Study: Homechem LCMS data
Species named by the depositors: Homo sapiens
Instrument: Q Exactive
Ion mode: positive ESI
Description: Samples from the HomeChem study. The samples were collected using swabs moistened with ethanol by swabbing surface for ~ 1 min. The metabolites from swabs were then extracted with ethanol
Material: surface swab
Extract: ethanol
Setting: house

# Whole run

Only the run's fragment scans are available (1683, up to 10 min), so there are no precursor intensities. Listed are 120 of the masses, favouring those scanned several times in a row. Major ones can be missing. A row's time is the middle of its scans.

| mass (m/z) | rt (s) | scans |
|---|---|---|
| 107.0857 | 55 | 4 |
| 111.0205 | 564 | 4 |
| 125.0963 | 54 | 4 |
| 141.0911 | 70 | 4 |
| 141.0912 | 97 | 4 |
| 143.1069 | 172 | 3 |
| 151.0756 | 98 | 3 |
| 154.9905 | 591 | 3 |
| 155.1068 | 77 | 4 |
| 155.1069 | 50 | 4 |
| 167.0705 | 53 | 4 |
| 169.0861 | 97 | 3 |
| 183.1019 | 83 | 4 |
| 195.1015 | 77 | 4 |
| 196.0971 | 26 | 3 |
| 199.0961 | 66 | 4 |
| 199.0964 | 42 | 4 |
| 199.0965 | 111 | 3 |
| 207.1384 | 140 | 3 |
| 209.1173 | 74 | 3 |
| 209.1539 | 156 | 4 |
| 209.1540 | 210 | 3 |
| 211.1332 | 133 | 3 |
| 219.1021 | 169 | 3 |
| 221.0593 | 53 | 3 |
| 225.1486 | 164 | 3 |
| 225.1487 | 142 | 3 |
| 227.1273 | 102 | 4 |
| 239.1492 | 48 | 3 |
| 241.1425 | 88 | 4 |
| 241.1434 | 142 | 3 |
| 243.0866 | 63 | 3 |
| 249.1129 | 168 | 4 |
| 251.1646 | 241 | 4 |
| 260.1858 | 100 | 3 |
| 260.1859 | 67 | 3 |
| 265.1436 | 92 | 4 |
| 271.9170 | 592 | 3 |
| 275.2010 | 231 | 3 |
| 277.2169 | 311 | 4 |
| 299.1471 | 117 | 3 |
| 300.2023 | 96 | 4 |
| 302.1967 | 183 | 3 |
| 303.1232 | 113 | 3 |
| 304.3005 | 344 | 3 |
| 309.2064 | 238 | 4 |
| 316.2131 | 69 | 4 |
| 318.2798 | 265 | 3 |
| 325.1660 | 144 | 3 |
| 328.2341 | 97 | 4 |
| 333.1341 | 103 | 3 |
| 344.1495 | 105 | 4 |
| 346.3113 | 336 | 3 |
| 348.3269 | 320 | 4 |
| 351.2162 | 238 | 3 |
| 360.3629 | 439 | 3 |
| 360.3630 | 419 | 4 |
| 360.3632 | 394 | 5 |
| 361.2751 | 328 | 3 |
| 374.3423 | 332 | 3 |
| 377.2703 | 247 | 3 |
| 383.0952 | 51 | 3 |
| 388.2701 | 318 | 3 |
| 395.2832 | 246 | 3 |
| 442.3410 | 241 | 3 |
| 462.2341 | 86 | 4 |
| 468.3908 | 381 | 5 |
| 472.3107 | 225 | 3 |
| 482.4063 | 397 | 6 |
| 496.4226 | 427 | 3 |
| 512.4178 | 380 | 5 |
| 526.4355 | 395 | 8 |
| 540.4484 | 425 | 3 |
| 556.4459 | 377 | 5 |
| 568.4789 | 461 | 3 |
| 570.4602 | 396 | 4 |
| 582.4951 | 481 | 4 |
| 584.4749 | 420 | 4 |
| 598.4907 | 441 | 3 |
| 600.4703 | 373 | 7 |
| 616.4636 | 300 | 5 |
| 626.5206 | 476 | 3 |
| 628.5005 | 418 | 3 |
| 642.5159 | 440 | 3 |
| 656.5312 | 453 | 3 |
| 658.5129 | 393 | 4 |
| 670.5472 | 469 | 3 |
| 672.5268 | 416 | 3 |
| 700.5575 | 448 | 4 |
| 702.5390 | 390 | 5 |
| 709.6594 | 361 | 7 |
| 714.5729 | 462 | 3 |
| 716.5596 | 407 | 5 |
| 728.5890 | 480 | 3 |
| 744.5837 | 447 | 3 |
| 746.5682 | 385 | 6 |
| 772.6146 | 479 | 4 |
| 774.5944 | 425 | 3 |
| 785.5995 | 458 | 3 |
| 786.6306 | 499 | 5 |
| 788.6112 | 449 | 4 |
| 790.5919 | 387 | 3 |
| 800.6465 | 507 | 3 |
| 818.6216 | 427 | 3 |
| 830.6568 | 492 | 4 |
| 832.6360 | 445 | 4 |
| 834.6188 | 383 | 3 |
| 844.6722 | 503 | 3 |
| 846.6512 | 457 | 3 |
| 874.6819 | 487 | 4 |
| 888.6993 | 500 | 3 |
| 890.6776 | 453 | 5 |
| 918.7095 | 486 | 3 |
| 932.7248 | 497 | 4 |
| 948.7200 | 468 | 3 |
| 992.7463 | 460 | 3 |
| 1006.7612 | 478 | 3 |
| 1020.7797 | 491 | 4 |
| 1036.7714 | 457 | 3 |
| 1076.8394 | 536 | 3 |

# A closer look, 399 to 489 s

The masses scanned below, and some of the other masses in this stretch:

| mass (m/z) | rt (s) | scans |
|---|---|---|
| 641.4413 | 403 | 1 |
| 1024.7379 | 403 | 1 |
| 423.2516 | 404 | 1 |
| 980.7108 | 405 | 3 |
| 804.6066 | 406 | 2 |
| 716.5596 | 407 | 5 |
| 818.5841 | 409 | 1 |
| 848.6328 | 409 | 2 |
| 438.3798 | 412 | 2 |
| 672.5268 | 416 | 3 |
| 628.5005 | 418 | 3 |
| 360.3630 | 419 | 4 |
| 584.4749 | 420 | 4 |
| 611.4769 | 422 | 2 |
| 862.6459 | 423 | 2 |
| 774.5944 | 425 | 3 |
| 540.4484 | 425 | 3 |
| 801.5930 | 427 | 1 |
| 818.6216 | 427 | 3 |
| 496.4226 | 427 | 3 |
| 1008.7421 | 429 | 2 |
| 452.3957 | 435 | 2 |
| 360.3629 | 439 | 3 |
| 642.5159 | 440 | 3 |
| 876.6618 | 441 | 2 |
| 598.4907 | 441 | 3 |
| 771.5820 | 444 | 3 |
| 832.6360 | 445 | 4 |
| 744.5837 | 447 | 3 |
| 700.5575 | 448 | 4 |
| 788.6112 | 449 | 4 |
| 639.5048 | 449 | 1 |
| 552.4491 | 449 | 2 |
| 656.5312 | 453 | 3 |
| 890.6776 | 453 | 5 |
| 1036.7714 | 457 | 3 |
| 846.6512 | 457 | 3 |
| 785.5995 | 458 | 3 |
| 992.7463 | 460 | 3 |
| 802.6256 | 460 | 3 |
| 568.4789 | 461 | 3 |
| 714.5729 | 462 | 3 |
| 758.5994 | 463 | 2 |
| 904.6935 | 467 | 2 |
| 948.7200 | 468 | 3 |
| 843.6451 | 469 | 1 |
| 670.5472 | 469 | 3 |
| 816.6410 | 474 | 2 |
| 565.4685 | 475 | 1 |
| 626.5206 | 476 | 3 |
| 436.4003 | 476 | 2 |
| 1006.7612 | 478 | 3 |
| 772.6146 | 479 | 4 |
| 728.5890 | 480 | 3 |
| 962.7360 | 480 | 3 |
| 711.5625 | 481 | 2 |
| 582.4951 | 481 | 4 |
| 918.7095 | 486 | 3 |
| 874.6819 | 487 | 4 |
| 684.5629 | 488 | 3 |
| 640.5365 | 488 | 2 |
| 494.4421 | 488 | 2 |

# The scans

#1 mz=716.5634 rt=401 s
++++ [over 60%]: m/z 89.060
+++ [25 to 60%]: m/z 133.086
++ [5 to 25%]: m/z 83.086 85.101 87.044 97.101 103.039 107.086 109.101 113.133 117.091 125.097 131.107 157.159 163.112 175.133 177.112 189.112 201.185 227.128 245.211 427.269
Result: By mass alone: 163.112 C11H15O+, 157.159 C10H21O+, 133.086 C6H13O3+, 131.107 C7H15O2+, 125.097 C8H13O+, 117.091 C6H13O2+, 113.133 C8H17+, 109.101 C8H13+, 107.086 C8H11+, 103.039 C4H7O3+, 97.101 C7H13+, 89.060 C4H9O2+, 87.044 C4H7O2+, 85.101 C6H13+, 83.086 C6H11+. No formula scored well. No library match.

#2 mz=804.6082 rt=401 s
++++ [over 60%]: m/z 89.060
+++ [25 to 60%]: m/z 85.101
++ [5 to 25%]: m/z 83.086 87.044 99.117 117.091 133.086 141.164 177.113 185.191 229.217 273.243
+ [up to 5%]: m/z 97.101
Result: Ion C40H86NO14+, likely [M+NH4]+ of C40H82O14; structure open. Likely class: Organooxygen compounds.
Annotated peaks: 83.086 C6H11+; 85.101 C6H13+; 87.044 C4H7O2+; 89.060 C4H9O2+; 99.117 C7H15+; 117.091 C6H13O2+; 133.086 C6H13O3+; 141.164 C10H21+; 177.113 C8H17O4+; 185.191 C12H25O+; 229.217 C14H29O2+; 273.243 C16H33O3+
Ranked candidates for C40H82O14 [M+NH4]+: CCCCCCCCCCCCCCOCCOCCOCCOCCOCCOCCOCCOCCOCCOCCOCCOCCOCCO 0.49; other 0.51

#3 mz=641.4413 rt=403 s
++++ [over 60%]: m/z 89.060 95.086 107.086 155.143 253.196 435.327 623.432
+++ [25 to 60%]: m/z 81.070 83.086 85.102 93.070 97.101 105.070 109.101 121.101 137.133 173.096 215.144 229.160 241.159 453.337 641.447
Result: Neutral losses: H2O to 623.432. By mass alone: 155.143 C10H19O+, 137.133 C10H17+, 121.101 C9H13+, 109.101 C8H13+, 107.086 C8H11+, 105.070 C8H9+, 97.101 C7H13+, 95.086 C7H11+, 93.070 C7H9+, 89.060 C4H9O2+, 85.102 C6H13+, 83.086 C6H11+, 81.070 C6H9+. No formula scored well. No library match.

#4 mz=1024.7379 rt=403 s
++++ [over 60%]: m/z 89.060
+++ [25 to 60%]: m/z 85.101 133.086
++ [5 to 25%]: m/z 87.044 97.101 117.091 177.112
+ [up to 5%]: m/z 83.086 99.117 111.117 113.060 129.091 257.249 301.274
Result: [M+NH4]+ of C50H102O19; a weak lead is CCCCCCCCCCCCCCOCCOCCOCCOCCOCCOCCOCCOCCOCCOCCOCCOCCOCCOCCOCCOCCOCCOCCO or something close to it.
Annotated peaks: 85.101 C6H13+; 87.044 C4H7O2+; 89.060 C4H9O2+; 97.101 C7H13+; 117.091 C6H13O2+; 133.086 C6H13O3+; 177.112 C8H17O4+; 257.249 C16H33O2+
Ranked candidates for C50H102O19 [M+NH4]+: CCCCCCCCCCCCCCOCCOCCOCCOCCOCCOCCOCCOCCOCCOCCOCCOCCOCCOCCOCCOCCOCCOCCO 0.33; other 0.67

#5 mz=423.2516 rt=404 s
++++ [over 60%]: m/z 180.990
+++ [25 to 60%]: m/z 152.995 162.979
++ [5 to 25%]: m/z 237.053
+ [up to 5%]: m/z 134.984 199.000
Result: Tentatively dibutyl 2-dibutoxyphosphorylbutanedioate, CCCCOC(=O)CC(C(=O)OCCCC)P(=O)(OCCCC)OCCCC (C20H39O7P, [M+H]+). Likely class: Organic phosphonic acids and derivatives.
Annotated peaks: 134.984 C3H4O4P+; 152.995 C3H6O5P+; 162.979 C4H4O5P+; 180.990 C4H6O6P+; 199.000 C4H8O7P+; 237.053 C8H14O6P+ loss of C12H26O
Ranked candidates for C20H39O7P [M+H]+: dibutyl 2-dibutoxyphosphorylbutanedioate, CCCCOC(=O)CC(C(=O)OCCCC)P(=O)(OCCCC)OCCCC 0.64; other 0.36

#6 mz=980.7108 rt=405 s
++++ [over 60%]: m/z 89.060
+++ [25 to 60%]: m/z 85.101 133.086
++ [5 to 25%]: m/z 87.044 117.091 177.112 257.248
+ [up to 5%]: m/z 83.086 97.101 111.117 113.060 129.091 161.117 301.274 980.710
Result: Ion C48H102NO18+, likely [M+NH4]+ of C48H98O18; structure open. Likely class: Organooxygen compounds.
Annotated peaks: 85.101 C6H13+; 87.044 C4H7O2+; 89.060 C4H9O2+; 97.101 C7H13+; 117.091 C6H13O2+; 133.086 C6H13O3+; 161.117 C8H17O3+; 177.112 C8H17O4+; 257.248 C16H33O2+; 301.274 C18H37O3+; 980.710 C48H102NO18+ precursor
Ranked candidates for C48H98O18 [M+NH4]+: CCCCCCCCCCOCC(C)OCC(C)OCC(C)OCC(C)OCCOCCOCCOCCOCCOCCOCCOCCOCCOCCOCCOCCOCCO (in silico) 0.12; other 0.88

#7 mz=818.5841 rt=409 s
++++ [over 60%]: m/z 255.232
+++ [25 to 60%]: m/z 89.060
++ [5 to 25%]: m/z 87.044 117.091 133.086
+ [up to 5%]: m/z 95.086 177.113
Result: [M+NH4]+ of C40H80O15; probably CCCCCCCCCCCCCC(=O)OCCOCCOCCOCCOCCOCCOCCOCCOCCOCCOCCOCCOCCO or a near isomer.
Annotated peaks: 87.044 C4H7O2+; 89.060 C4H9O2+; 117.091 C6H13O2+; 133.086 C6H13O3+; 255.232 C16H31O2+

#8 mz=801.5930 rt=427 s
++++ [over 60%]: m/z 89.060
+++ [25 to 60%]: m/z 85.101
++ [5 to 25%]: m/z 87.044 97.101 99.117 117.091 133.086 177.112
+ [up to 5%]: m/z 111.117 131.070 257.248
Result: Composition C41H85O14+; not identified further.
Annotated peaks: 85.101 C6H13+; 87.044 C4H7O2+; 89.060 C4H9O2+; 97.101 C7H13+; 99.117 C7H15+; 117.091 C6H13O2+; 133.086 C6H13O3+; 177.112 C8H17O4+

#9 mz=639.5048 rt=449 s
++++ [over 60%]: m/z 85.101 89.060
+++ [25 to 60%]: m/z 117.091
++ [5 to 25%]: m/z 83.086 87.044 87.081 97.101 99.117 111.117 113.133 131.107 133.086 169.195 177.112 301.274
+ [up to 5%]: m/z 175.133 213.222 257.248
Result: [M+H]+ of C34H70O10; a weak lead is CCCCCCCCCCCCCCCCOCCOCCOCCOCCOCCOCCOCCOCCOCCO or something close to it.
Annotated peaks: 83.086 C6H11+; 85.101 C6H13+; 87.044 C4H7O2+; 87.081 C5H11O+; 97.101 C7H13+; 99.117 C7H15+; 111.117 C8H15+; 113.133 C8H17+; 117.091 C6H13O2+; 131.107 C7H15O2+; 169.195 C12H25+; 213.222 C14H29O+; 257.248 C16H33O2+; 301.274 C18H37O3+

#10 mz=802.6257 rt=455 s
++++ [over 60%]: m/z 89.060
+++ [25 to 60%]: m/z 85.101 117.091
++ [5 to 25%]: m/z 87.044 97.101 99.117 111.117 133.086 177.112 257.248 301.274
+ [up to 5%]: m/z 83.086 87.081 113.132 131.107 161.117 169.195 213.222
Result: [M+NH4]+ of C41H84O13; a weak lead is CCCCCCCCCCCCCCCCCOCCOCCOCCOCCOCCOCCOCCOCCOCCOCCOCCOCCO or something close to it. Likely class: Organooxygen compounds.
Annotated peaks: 83.086 C6H11+; 85.101 C6H13+; 87.044 C4H7O2+; 89.060 C4H9O2+; 97.101 C7H13+; 99.117 C7H15+; 111.117 C8H15+; 113.132 C8H17+; 117.091 C6H13O2+; 133.086 C6H13O3+; 169.195 C12H25+; 177.112 C8H17O4+; 213.222 C14H29O+; 257.248 C16H33O2+; 301.274 C18H37O3+

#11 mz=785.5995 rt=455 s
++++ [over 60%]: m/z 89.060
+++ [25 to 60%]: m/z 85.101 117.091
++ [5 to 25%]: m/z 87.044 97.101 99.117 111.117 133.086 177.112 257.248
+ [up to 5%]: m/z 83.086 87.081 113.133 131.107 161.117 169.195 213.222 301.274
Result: Elutes with scan 10, and together they fit one molecule, C41H84O13, as [M+NH4]+ there and [M+H]+ here. That would make the ion C41H85O13+.
Annotated peaks: 83.086 C6H11+; 85.101 C6H13+; 87.044 C4H7O2+; 89.060 C4H9O2+; 97.101 C7H13+; 99.117 C7H15+; 111.117 C8H15+; 117.091 C6H13O2+; 133.086 C6H13O3+; 169.195 C12H25+; 177.112 C8H17O4+; 257.248 C16H33O2+

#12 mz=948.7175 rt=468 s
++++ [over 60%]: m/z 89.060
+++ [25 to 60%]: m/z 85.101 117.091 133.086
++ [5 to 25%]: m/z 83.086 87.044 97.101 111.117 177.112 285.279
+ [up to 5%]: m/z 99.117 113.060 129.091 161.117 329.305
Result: Ion C48H102NO16+, likely [M+NH4]+ of C48H98O16; structure open.
Annotated peaks: 83.086 C6H11+; 85.101 C6H13+; 87.044 C4H7O2+; 89.060 C4H9O2+; 97.101 C7H13+; 111.117 C8H15+; 117.091 C6H13O2+; 133.086 C6H13O3+; 161.117 C8H17O3+; 177.112 C8H17O4+; 285.279 C18H37O2+; 329.305 C20H41O3+
Ranked candidates for C48H98O16 [M+NH4]+: CCCCCCCCCCCCCCCCCCOCCOCCOCCOCCOCCOCCOCCOCCOCCOCCOCCOCCOCCOCCOCCO 0.48; other 0.52

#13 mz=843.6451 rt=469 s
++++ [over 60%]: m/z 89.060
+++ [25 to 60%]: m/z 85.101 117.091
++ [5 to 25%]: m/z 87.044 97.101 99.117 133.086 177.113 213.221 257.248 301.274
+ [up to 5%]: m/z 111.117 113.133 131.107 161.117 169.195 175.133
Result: [M+H]+ of C44H90O14; a weak lead is CCCCCCCCCCCCCCCCCCOCCOCCOCCOCCOCCOCCOCCOCCOCCOCCOCCOCCOCCO or something close to it. Likely class: Organooxygen compounds.
Annotated peaks: 85.101 C6H13+; 87.044 C4H7O2+; 89.060 C4H9O2+; 97.101 C7H13+; 99.117 C7H15+; 113.133 C8H17+; 117.091 C6H13O2+; 133.086 C6H13O3+; 161.117 C8H17O3+; 175.133 C9H19O3+; 177.113 C8H17O4+; 213.221 C14H29O+; 257.248 C16H33O2+; 301.274 C18H37O3+
Ranked candidates for C44H90O14 [M+H]+: CCCCCCCCCCCCCCCCCCOCCOCCOCCOCCOCCOCCOCCOCCOCCOCCOCCOCCOCCO 0.11; CCCCCCCCCCCCOCCOCCOCCOCCOCCOCCOCCOCCOCCOCCOCCOCCOCCOCCCCCC (in silico) 0.04; other 0.85

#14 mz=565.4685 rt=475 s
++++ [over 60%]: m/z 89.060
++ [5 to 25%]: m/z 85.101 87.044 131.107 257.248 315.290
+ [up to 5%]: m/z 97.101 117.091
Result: Ion C31H65O8+, likely [M+H]+ of C31H64O8; structure open.
Annotated peaks: 85.101 C6H13+; 87.044 C4H7O2+; 97.101 C7H13+; 131.107 C7H15O2+; 257.248 C16H33O2+; 315.290 C19H39O3+
Ranked candidates for C31H64O8 [M+H]+: CCCCCCCCCCCCOCC(C)OCC(C)OCC(C)OCC(C)OCC(C)OCCOCCO 0.44; other 0.56

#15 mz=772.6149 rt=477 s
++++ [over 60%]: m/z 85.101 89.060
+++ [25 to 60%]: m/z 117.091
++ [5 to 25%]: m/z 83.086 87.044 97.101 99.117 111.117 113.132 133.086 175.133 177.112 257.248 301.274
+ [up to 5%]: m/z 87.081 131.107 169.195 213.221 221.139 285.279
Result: [M+NH4]+ of C40H82O12; a weak lead is CCCCCCCCCCCCCCCCCCOCCOCCOCCOCCOCCOCCOCCOCCOCCOCCOCCO or something close to it.
Annotated peaks: 83.086 C6H11+; 85.101 C6H13+; 87.044 C4H7O2+; 87.081 C5H11O+; 89.060 C4H9O2+; 97.101 C7H13+; 99.117 C7H15+; 111.117 C8H15+; 113.132 C8H17+; 117.091 C6H13O2+; 131.107 C7H15O2+; 133.086 C6H13O3+; 169.195 C12H25+; 175.133 C9H19O3+; 177.112 C8H17O4+; 221.139 C10H21O5+; 257.248 C16H33O2+; 301.274 C18H37O3+

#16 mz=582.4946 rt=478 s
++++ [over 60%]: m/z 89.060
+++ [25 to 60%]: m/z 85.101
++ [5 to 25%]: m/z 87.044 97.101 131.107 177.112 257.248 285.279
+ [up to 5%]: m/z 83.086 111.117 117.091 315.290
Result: [M+NH4]+ of C31H64O8; a weak lead is CCCCCCCCCCCCCCOCC(C)OCC(C)OCC(C)OCCOCCOCCOCCO or something close to it.
Annotated peaks: 83.086 C6H11+; 85.101 C6H13+; 87.044 C4H7O2+; 97.101 C7H13+; 117.091 C6H13O2+; 131.107 C7H15O2+; 257.248 C16H33O2+; 285.279 C18H37O2+; 315.290 C19H39O3+

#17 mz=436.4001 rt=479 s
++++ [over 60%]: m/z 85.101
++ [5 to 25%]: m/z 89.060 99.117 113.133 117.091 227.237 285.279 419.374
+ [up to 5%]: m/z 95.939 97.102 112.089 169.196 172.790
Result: [M+NH4]+ of C24H50O5; a weak lead is 2-[2-[2-(2-hexadecoxyethoxy)ethoxy]ethoxy]ethanol, CCCCCCCCCCCCCCCCOCCOCCOCCOCCO or something close to it.
Annotated peaks: 85.101 C6H13+; 97.102 C7H13+; 99.117 C7H15+; 113.133 C8H17+; 117.091 C6H13O2+; 169.196 C12H25+; 227.237 C15H31O+; 419.374 C24H51O5+ loss of NH3
Ranked candidates for C24H50O5 [M+NH4]+: 2-[2-[2-(2-hexadecoxyethoxy)ethoxy]ethoxy]ethanol, CCCCCCCCCCCCCCCCOCCOCCOCCOCCO 0.43; CCCCCCCCCCCCOCC(C)OCC(C)OCC(C)OCC(C)O 0.08; CCCCCCCCCCCCCCCOCC(C)OCCOCCOCCO (in silico) 0.03; other 0.46

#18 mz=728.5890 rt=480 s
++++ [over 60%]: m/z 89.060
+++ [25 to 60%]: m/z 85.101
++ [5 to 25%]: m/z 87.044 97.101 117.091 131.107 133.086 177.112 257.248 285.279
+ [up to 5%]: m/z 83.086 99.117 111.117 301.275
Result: [M+NH4]+ of C38H78O11; a weak lead is CCCCCCCCCCCCOCC(C)OCC(C)OCC(C)OCC(C)OCC(C)OCC(C)OCCOCCOCCOCCO or something close to it.
Annotated peaks: 83.086 C6H11+; 85.101 C6H13+; 87.044 C4H7O2+; 97.101 C7H13+; 99.117 C7H15+; 111.117 C8H15+; 117.091 C6H13O2+; 131.107 C7H15O2+; 257.248 C16H33O2+; 285.279 C18H37O2+

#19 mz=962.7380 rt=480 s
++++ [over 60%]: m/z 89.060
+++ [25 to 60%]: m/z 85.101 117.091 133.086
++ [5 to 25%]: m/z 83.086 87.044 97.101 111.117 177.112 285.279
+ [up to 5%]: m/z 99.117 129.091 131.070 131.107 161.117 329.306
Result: Ion C49H104NO16+, likely [M+NH4]+ of C49H100O16; structure open.
Annotated peaks: 83.086 C6H11+; 85.101 C6H13+; 87.044 C4H7O2+; 89.060 C4H9O2+; 97.101 C7H13+; 99.117 C7H15+; 111.117 C8H15+; 117.091 C6H13O2+; 129.091 C7H13O2+; 133.086 C6H13O3+; 161.117 C8H17O3+; 177.112 C8H17O4+; 285.279 C18H37O2+; 329.306 C20H41O3+

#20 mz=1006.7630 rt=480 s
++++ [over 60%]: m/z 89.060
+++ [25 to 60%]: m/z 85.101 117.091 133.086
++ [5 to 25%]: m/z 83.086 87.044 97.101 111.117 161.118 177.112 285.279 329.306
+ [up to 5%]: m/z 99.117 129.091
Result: By mass alone: 161.118 C8H17O3+, 133.086 C6H13O3+, 117.091 C6H13O2+, 111.117 C8H15+, 97.101 C7H13+, 89.060 C4H9O2+, 87.044 C4H7O2+, 85.101 C6H13+, 83.086 C6H11+. No formula scored well. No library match.

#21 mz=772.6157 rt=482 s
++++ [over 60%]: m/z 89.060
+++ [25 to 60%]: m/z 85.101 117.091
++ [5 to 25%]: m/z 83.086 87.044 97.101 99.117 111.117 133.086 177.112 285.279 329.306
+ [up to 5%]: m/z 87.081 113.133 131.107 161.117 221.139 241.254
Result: [M+NH4]+ of C40H82O12; a weak lead is CCCCCCCCCCCCCCCCCCOCCOCCOCCOCCOCCOCCOCCOCCOCCOCCOCCO or something close to it. Likely class: Organooxygen compounds.
Annotated peaks: 83.086 C6H11+; 85.101 C6H13+; 87.044 C4H7O2+; 89.060 C4H9O2+; 97.101 C7H13+; 99.117 C7H15+; 111.117 C8H15+; 113.133 C8H17+; 117.091 C6H13O2+; 131.107 C7H15O2+; 133.086 C6H13O3+; 177.112 C8H17O4+; 285.279 C18H37O2+; 329.306 C20H41O3+

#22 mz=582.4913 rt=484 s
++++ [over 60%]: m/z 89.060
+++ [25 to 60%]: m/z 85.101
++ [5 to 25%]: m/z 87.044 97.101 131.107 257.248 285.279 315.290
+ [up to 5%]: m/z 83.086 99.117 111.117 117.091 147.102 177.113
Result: By mass alone: 131.107 C7H15O2+, 97.101 C7H13+, 89.060 C4H9O2+, 87.044 C4H7O2+, 85.101 C6H13+. No formula scored well. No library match.

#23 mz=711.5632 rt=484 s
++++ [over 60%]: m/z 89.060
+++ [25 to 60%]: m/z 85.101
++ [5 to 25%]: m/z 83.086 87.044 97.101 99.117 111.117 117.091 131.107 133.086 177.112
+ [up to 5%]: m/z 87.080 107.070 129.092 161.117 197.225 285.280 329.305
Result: Appears at about the same time as scan 18, and the two masses fit one molecule, C38H78O11, as [M+NH4]+ there and [M+H]+ here. That would make the ion C38H79O11+.
Annotated peaks: 83.086 C6H11+; 85.101 C6H13+; 87.044 C4H7O2+; 87.080 C5H11O+; 97.101 C7H13+; 99.117 C7H15+; 111.117 C8H15+; 117.091 C6H13O2+; 131.107 C7H15O2+
Ranked candidates for C38H78O11 [M+H]+: CCCCCCCCCCCCOCCOCCOCCOCCOCCOCCOCCOCCOCCOCCOCCCCCC 0.15; CCCCCCCCCCCCOCC(C)OCC(C)OCC(C)OCC(C)OCC(C)OCC(C)OCCOCCOCCOCCO 0.15; CCCCCCCCCCCCCCCCCCOCCOCCOCCOCCOCCOCCOCCOCCOCCOCCO 0.10; other 0.60

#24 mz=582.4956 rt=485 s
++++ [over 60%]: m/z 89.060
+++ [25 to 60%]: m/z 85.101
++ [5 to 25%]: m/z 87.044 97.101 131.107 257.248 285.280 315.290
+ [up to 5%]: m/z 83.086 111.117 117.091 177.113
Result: [M+NH4]+ of C31H64O8; a weak lead is CCCCCCCCCCCCCCOCC(C)OCC(C)OCC(C)OCCOCCOCCOCCO or something close to it. Likely class: Organooxygen compounds.
Annotated peaks: 85.101 C6H13+; 87.044 C4H7O2+; 97.101 C7H13+; 117.091 C6H13O2+; 131.107 C7H15O2+; 257.248 C16H33O2+; 285.280 C18H37O2+; 315.290 C19H39O3+

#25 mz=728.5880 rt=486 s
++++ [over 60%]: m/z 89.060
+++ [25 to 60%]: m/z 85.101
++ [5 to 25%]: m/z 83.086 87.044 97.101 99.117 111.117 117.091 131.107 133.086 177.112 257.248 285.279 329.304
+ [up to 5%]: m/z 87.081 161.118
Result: [M+NH4]+ of C38H78O11; a weak lead is CCCCCCCCCCCCOCC(C)OCC(C)OCC(C)OCC(C)OCC(C)OCC(C)OCCOCCOCCOCCO or something close to it.
Annotated peaks: 83.086 C6H11+; 85.101 C6H13+; 87.044 C4H7O2+; 97.101 C7H13+; 99.117 C7H15+; 111.117 C8H15+; 117.091 C6H13O2+; 131.107 C7H15O2+; 257.248 C16H33O2+; 285.279 C18H37O2+

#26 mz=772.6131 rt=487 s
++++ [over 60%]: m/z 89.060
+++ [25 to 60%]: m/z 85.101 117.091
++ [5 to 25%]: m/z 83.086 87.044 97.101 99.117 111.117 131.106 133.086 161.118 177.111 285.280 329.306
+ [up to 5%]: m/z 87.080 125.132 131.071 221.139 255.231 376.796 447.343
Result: [M+NH4]+ of C40H82O12; a weak lead is CCCCCCCCCCCCCCCCCCOCCOCCOCCOCCOCCOCCOCCOCCOCCOCCOCCO or something close to it. Likely class: Organooxygen compounds.
Annotated peaks: 83.086 C6H11+; 85.101 C6H13+; 87.044 C4H7O2+; 89.060 C4H9O2+; 97.101 C7H13+; 99.117 C7H15+; 111.117 C8H15+; 117.091 C6H13O2+; 125.132 C9H17+; 131.071 C6H11O3+; 131.106 C7H15O2+; 133.086 C6H13O3+; 161.118 C8H17O3+; 177.111 C8H17O4+; 285.280 C18H37O2+; 329.306 C20H41O3+

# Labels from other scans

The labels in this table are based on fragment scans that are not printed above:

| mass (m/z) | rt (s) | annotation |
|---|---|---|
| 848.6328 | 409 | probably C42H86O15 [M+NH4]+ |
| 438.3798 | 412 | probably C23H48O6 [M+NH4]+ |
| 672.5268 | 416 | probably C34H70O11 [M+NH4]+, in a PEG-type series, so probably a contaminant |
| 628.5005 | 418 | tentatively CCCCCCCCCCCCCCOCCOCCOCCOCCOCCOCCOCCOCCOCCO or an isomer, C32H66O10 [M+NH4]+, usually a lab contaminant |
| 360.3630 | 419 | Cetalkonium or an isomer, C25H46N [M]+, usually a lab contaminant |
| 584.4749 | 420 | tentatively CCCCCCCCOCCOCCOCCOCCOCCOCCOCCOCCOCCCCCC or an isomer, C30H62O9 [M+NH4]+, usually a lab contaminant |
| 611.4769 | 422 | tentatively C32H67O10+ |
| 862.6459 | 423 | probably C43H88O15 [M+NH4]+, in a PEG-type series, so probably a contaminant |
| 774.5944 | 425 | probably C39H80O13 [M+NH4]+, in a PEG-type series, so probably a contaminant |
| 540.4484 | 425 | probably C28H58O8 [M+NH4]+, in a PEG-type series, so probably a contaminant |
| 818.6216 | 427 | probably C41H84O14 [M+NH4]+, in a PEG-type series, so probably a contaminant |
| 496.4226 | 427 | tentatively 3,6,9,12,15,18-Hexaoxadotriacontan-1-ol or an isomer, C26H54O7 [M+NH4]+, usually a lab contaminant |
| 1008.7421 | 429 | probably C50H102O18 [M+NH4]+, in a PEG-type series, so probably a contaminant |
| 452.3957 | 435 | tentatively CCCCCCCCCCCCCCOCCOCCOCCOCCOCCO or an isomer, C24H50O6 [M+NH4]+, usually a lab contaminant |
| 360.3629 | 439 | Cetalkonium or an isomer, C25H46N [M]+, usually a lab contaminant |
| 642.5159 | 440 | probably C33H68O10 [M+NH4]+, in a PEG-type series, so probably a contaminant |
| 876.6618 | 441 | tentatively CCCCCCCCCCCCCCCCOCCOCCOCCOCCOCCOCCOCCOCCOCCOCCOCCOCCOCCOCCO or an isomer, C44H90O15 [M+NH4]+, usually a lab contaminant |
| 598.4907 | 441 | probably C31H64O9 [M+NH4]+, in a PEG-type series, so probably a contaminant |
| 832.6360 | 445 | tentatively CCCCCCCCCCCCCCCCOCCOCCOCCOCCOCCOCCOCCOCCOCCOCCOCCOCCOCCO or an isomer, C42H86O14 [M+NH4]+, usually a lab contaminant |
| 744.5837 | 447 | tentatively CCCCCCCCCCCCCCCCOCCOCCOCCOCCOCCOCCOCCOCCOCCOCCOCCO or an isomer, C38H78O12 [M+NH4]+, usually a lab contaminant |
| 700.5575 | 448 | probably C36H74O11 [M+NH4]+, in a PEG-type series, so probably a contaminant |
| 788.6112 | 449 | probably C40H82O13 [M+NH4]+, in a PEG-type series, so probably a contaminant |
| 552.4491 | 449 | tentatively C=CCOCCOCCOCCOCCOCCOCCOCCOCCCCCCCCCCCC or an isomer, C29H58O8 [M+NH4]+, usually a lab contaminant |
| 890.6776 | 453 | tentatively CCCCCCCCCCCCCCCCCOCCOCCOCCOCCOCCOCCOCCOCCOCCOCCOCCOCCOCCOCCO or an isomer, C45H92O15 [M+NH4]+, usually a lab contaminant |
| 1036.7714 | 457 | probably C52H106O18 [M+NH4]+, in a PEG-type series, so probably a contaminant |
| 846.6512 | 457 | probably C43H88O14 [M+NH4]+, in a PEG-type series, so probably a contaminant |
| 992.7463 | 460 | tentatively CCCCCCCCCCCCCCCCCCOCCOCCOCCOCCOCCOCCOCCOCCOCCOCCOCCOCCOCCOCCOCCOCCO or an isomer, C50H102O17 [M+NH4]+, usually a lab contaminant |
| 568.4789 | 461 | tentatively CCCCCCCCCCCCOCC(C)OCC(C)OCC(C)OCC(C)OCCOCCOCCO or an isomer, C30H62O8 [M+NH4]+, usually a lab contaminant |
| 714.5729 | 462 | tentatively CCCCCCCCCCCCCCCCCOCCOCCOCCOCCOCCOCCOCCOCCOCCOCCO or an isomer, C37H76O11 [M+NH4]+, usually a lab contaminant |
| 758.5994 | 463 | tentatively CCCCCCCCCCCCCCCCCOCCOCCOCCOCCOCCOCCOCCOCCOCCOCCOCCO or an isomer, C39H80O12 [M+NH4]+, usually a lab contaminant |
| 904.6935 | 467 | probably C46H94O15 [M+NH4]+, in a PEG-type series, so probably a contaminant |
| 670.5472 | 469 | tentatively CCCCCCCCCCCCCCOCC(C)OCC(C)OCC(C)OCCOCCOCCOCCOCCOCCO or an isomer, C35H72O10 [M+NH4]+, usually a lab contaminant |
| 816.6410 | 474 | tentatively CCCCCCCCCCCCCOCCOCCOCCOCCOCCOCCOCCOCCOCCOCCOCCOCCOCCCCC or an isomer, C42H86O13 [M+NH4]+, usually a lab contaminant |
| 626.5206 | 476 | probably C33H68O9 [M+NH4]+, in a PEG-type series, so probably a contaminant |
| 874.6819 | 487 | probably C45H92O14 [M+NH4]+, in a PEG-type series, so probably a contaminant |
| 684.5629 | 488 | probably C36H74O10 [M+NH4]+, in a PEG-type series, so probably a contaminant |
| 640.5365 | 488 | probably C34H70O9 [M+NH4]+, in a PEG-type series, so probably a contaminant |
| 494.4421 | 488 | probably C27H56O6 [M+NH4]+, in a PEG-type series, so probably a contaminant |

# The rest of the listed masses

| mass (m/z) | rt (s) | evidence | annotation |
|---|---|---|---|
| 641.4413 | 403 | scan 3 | no label |
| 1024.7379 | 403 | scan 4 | tentatively CCCCCCCCCCCCCCOCCOCCOCCOCCOCCOCCOCCOCCOCCOCCOCCOCCOCCOCCOCCOCCOCCOCCO or an isomer, C50H102O19 [M+NH4]+, usually a lab contaminant |
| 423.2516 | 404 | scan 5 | tentatively dibutyl 2-dibutoxyphosphorylbutanedioate, C20H39O7P [M+H]+, usually a lab contaminant |
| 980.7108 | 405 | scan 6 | probably C48H98O18 [M+NH4]+ |
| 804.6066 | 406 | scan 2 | probably C40H82O14 [M+NH4]+ |
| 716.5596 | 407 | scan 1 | no label |
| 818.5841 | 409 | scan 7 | likely CCCCCCCCCCCCCC(=O)OCCOCCOCCOCCOCCOCCOCCOCCOCCOCCOCCOCCOCCO or an isomer, C40H80O15 [M+NH4]+, usually a lab contaminant |
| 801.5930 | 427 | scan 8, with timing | probably [M+H]+ of the molecule that gives 818.6216 (C41H84O14), in a PEG-type series, so probably a contaminant |
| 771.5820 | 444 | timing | probably [M+H]+ of the molecule that gives 788.6112 (C40H82O13), in a PEG-type series, so probably a contaminant |
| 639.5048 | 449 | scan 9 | tentatively CCCCCCCCCCCCCCCCOCCOCCOCCOCCOCCOCCOCCOCCOCCO or an isomer, C34H70O10 [M+H]+, usually a lab contaminant |
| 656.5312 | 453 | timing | probably [M+NH4]+ of the molecule that gives 639.5048 (tentatively CCCCCCCCCCCCCCCCOCCOCCOCCOCCOCCOCCOCCOCCOCCO or an isomer), usually a lab contaminant |
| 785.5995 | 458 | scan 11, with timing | probably [M+H]+ of the molecule that gives 802.6256 (C41H84O13), usually a lab contaminant |
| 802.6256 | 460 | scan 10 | tentatively CCCCCCCCCCCCCCCCCOCCOCCOCCOCCOCCOCCOCCOCCOCCOCCOCCOCCO or an isomer, C41H84O13 [M+NH4]+, usually a lab contaminant |
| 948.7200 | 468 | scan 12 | probably C48H98O16 [M+NH4]+, in a PEG-type series, so probably a contaminant |
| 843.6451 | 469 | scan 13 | tentatively CCCCCCCCCCCCCCCCCCOCCOCCOCCOCCOCCOCCOCCOCCOCCOCCOCCOCCOCCO or an isomer, C44H90O14 [M+H]+, usually a lab contaminant |
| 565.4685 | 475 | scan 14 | probably C31H64O8 [M+H]+ |
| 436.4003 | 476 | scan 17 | tentatively 2-[2-[2-(2-hexadecoxyethoxy)ethoxy]ethoxy]ethanol or an isomer, C24H50O5 [M+NH4]+, usually a lab contaminant |
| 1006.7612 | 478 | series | likely an ethoxylated polymer, in a series with steps of C2H4O |
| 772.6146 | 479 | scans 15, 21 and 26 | tentatively CCCCCCCCCCCCCCCCCCOCCOCCOCCOCCOCCOCCOCCOCCOCCOCCOCCO or an isomer, C40H82O12 [M+NH4]+, usually a lab contaminant |
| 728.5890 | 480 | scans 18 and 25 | tentatively CCCCCCCCCCCCOCC(C)OCC(C)OCC(C)OCC(C)OCC(C)OCC(C)OCCOCCOCCOCCO or an isomer, C38H78O11 [M+NH4]+, usually a lab contaminant |
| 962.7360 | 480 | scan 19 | probably C49H100O16 [M+NH4]+, in a PEG-type series, so probably a contaminant |
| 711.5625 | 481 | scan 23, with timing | probably [M+H]+ of the molecule that gives 728.5890 (C38H78O11), usually a lab contaminant |
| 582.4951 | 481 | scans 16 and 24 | tentatively CCCCCCCCCCCCCCOCC(C)OCC(C)OCC(C)OCCOCCOCCOCCO or an isomer, C31H64O8 [M+NH4]+, usually a lab contaminant |
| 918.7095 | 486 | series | likely an ethoxylated polymer, in a series with steps of C2H4O |

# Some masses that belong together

- At 427 s, 2 masses probably come from one molecule, C41H84O14, in a PEG-type series, so probably a contaminant: 818.6216 [M+NH4]+ and 801.5930 [M+H]+.
- At 449 s, 2 masses probably come from one molecule, C40H82O13, in a PEG-type series, so probably a contaminant: 788.6112 [M+NH4]+ and 771.5820 [M+H]+.
- At 449 s, 2 masses probably come from one molecule, tentatively CCCCCCCCCCCCCCCCOCCOCCOCCOCCOCCOCCOCCOCCOCCO or an isomer (C34H70O10), usually a lab contaminant: 639.5048 [M+H]+ and 656.5312 [M+NH4]+.
- At 460 s, 2 masses probably come from one molecule, tentatively CCCCCCCCCCCCCCCCCOCCOCCOCCOCCOCCOCCOCCOCCOCCOCCOCCOCCO or an isomer (C41H84O13), usually a lab contaminant: 802.6256 [M+NH4]+ and 785.5995 [M+H]+.
- At 480 s, 2 masses probably come from one molecule, tentatively CCCCCCCCCCCCOCC(C)OCC(C)OCC(C)OCC(C)OCC(C)OCC(C)OCCOCCOCCOCCO or an isomer (C38H78O11), usually a lab contaminant: 728.5890 [M+NH4]+ and 711.5625 [M+H]+.